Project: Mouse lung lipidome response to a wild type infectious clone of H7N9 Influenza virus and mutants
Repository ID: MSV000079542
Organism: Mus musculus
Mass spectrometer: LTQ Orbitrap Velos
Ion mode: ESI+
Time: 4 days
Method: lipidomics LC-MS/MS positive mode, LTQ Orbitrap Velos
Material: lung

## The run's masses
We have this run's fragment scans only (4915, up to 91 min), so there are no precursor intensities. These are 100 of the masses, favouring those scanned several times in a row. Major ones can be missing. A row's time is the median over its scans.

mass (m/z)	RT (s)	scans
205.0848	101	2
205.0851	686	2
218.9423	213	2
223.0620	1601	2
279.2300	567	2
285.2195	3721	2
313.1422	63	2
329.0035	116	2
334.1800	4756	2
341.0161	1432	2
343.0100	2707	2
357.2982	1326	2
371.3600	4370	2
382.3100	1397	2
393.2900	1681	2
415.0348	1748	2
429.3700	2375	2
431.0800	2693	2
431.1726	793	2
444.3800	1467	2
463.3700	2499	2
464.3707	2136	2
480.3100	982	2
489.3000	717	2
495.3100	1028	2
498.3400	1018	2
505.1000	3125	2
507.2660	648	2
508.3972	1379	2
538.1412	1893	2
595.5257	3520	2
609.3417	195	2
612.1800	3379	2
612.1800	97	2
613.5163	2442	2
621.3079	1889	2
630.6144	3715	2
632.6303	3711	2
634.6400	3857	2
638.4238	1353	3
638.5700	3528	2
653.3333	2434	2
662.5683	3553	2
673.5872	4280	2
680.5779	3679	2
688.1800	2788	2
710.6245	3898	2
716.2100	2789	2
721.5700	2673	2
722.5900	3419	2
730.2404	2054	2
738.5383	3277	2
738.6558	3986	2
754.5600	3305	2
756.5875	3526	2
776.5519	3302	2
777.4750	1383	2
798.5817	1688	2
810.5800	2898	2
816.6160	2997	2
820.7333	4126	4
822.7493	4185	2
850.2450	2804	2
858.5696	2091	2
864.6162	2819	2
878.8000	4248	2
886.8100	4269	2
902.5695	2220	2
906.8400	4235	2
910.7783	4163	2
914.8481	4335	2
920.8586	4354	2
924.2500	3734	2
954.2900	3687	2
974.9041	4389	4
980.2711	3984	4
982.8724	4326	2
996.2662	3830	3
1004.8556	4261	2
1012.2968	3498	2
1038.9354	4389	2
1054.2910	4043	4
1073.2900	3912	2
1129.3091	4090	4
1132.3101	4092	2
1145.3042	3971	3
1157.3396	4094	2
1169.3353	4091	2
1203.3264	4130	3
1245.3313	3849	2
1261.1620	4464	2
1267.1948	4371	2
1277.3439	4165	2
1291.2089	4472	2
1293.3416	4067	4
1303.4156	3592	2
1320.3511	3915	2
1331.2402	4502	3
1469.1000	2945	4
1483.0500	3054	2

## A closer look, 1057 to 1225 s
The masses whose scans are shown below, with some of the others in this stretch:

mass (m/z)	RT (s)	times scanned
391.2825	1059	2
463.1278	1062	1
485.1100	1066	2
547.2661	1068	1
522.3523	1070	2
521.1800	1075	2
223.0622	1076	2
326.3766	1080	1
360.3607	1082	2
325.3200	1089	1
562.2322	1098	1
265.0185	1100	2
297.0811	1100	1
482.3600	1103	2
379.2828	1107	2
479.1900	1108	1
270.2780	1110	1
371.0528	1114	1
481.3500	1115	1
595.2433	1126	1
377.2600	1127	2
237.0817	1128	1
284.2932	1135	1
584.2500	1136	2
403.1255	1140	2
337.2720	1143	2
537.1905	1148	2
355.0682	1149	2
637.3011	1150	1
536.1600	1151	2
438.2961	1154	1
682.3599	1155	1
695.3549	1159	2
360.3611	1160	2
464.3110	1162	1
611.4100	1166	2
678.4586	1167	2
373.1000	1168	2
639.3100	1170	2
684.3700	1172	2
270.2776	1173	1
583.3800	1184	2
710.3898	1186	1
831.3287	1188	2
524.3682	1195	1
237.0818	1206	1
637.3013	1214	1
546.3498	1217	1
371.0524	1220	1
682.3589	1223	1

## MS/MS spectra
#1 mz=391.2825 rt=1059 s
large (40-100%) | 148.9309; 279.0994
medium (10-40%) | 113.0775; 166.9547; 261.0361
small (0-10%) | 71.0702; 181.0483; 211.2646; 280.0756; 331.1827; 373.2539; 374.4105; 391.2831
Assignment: Tentative composition C24H39O4+. This scan alone may not settle the call. Much of the strong signal is not assigned to this ion.

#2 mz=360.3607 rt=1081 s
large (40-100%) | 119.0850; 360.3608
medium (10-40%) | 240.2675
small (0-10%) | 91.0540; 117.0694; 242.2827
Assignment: Composition C25H46N+; not identified further. Likely class: Benzene and substituted derivatives.
Fragment ions: m/z 119.0850 C9H11+ | m/z 240.2675 C16H34N+ (loss of C9H12) | m/z 360.3608 C25H46N+ (precursor)

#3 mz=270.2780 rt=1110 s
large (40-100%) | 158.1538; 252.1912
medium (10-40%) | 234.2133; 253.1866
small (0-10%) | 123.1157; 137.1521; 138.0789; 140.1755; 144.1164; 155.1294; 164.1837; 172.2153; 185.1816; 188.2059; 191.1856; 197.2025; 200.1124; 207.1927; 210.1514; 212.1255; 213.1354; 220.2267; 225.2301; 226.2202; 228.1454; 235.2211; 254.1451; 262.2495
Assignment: Tentative composition C17H36NO+. Much of the strong signal is not assigned to this ion.

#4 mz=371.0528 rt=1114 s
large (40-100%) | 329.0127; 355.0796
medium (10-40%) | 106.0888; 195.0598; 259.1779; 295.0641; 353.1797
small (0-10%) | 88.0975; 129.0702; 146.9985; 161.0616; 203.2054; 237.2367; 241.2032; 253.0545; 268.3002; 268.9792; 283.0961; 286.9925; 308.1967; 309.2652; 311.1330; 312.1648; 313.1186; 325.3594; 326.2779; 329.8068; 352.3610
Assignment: Likely metal adduct ion. This scan alone may not settle the call.

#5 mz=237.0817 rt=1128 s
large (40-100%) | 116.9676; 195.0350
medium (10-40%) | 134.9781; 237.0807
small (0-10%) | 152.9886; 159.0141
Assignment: Likely inorganic or metal-containing ion.

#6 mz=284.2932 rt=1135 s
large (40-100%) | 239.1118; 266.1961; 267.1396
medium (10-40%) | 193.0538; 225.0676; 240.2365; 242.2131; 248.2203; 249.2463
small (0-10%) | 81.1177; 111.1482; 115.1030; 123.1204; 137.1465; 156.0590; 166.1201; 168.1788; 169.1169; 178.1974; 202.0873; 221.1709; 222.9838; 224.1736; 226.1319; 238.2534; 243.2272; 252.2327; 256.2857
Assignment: Tentative composition C18H38NO+. Much of the strong signal is not assigned to this ion.

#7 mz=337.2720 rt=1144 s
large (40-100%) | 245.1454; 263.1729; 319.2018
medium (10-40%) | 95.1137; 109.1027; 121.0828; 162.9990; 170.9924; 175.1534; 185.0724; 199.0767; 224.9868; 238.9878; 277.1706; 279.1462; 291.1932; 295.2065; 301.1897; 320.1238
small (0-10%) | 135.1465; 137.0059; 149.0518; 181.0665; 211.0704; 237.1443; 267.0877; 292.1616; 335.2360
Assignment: Composition C21H37O3+; not identified further. This scan alone may not settle the call. Much of the strong signal is not assigned to this ion.

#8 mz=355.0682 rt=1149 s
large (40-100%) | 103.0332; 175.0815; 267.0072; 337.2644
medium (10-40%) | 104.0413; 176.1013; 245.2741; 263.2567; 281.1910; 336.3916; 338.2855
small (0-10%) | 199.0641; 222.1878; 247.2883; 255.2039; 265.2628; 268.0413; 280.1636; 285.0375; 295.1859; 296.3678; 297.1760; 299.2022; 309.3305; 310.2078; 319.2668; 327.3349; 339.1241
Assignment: Likely siloxane background ion. This scan alone may not settle the call.

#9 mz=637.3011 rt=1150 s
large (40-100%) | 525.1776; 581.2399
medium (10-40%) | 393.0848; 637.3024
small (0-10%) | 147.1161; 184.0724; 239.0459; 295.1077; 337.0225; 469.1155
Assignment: Neutral losses: C4H8 to 581.2399. Tentative formulas, best first: C27H50NaO15+ 0.62. Top candidate: [M+Na]+ of C27H50O15. If C27H50NaO15+: assigned ions: 581.2399 C23H42NaO15+, 525.1776 C19H34NaO15+, 469.1155 C15H26NaO15+, 393.0848 C11H21O15+. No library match.

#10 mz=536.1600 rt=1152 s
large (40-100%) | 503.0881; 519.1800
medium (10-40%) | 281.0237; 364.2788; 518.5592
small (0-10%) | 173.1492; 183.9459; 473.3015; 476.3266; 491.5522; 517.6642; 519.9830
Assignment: Likely siloxane background ion. This scan alone may not settle the call.

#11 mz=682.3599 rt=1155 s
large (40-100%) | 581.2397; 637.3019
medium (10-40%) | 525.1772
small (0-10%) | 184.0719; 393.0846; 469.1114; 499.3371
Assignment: Neutral losses: C2H7N to 637.3019. Tentative formulas, best first: C31H56NO15+ 0.61. If C31H56NO15+: peaks explained: 637.3019 C29H49O15+, 581.2397 C25H41O15+, 525.1772 C21H33O15+. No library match.

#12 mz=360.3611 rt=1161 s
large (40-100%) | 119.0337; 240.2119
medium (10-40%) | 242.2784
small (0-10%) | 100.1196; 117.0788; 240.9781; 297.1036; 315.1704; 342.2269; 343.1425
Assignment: Composition C25H46N+; not identified further. This scan alone may not settle the call. Much of the strong signal is not assigned to this ion.

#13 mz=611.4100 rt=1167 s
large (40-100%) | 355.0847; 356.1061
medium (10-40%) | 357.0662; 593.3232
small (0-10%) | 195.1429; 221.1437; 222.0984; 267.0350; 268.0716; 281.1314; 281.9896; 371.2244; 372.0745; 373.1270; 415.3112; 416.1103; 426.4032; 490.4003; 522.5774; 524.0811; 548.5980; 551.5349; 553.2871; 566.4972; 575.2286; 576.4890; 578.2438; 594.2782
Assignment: Likely siloxane background ion. This scan alone may not settle the call.

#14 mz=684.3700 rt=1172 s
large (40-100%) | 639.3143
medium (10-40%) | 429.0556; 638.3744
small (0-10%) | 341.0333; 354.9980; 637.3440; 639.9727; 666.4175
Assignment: Likely siloxane background ion. This scan alone may not settle the call.

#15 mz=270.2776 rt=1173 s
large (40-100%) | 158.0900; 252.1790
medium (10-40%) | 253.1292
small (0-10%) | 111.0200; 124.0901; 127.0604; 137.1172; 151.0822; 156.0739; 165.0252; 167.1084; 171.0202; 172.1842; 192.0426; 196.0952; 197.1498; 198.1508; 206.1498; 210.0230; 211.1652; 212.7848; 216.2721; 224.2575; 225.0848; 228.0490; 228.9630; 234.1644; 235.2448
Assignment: Tentative composition C17H36NO+. Much of the strong signal is not assigned to this ion.

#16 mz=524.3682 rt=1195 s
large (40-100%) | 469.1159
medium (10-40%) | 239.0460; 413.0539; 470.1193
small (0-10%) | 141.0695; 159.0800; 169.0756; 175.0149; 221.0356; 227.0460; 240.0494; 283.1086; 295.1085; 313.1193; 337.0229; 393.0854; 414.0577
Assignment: Composition C26H55NO7P+; not identified further. Much of the strong signal is not assigned to this ion.

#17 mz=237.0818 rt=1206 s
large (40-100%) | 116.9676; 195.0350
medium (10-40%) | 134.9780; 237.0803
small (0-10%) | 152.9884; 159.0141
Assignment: Likely inorganic or metal-containing ion.

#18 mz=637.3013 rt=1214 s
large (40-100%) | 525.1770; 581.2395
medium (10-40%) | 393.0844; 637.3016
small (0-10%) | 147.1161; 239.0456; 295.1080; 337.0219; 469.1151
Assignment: Neutral losses: C4H8 to 581.2395. Tentative formulas, best first: C27H50NaO15+ 0.58. Top candidate: [M+Na]+ of C27H50O15. If C27H50NaO15+: peaks explained: 581.2395 C23H42NaO15+, 525.1770 C19H34NaO15+, 469.1151 C15H26NaO15+, 393.0844 C11H21O15+. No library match.

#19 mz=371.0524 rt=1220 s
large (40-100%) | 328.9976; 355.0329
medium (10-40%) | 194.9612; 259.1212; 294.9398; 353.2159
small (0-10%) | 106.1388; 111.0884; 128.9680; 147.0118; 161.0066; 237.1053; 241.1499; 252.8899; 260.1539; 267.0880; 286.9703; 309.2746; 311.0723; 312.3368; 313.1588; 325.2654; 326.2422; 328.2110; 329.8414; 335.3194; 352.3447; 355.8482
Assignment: Likely metal adduct ion. This scan alone may not settle the call.

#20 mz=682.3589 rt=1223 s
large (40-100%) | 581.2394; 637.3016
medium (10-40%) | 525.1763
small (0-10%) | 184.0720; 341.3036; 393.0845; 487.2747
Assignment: Neutral losses: C2H7N to 637.3016. Tentative formulas, best first: C31H56NO15+ 0.73. If C31H56NO15+: peaks explained: 637.3016 C29H49O15+, 581.2394 C25H41O15+, 525.1763 C21H33O15+. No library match.

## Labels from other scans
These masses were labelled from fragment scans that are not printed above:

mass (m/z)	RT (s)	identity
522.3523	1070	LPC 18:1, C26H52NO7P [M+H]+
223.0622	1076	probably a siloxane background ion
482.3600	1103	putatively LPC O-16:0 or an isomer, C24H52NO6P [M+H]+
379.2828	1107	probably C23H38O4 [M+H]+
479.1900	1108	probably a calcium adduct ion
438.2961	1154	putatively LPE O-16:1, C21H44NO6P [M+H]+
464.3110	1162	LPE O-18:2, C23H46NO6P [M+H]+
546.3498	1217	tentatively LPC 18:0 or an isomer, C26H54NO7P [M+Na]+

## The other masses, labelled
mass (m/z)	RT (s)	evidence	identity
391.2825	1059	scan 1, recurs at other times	tentatively C24H39O4+ (the spectrum may be mixed) (perhaps background, or a peak's tail)
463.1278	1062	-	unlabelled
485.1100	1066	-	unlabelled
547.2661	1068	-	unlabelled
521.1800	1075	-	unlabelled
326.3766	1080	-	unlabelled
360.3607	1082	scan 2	C25H46N+
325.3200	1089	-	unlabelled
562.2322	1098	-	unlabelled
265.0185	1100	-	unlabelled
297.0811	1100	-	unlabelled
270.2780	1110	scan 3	tentatively C17H36NO+ (the spectrum may be mixed)
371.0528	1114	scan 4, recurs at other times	probably a metal adduct ion (perhaps background, or a peak's tail)
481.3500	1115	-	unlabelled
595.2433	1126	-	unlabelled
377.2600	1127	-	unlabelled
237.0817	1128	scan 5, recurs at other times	probably an inorganic or metal-containing ion (perhaps background, or a peak's tail)
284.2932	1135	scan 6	tentatively C18H38NO+ (the spectrum may be mixed)
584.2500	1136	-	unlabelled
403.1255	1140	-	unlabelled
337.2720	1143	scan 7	probably C21H37O3+ (the spectrum may be mixed)
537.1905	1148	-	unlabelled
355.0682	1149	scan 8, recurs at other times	probably a siloxane background ion (perhaps background, or a peak's tail)
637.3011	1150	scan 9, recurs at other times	unlabelled (perhaps background, or a peak's tail)
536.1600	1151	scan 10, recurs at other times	probably a siloxane background ion (perhaps background, or a peak's tail)
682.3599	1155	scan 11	unlabelled
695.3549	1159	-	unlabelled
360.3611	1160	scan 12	probably C25H46N+ (the spectrum may be mixed)
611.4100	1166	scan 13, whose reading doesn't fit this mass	unlabelled
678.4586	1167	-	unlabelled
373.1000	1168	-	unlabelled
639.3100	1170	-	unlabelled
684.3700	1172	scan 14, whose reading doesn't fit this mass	unlabelled
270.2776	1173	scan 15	tentatively C17H36NO+ (the spectrum may be mixed)
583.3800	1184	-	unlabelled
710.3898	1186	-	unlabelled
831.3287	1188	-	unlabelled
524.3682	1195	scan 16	probably C26H55NO7P+ (the spectrum may be mixed)
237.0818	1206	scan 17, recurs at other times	probably an inorganic or metal-containing ion (perhaps background, or a peak's tail)
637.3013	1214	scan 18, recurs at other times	unlabelled (perhaps background, or a peak's tail)
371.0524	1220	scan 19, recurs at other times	probably a metal adduct ion (perhaps background, or a peak's tail)
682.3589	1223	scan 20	unlabelled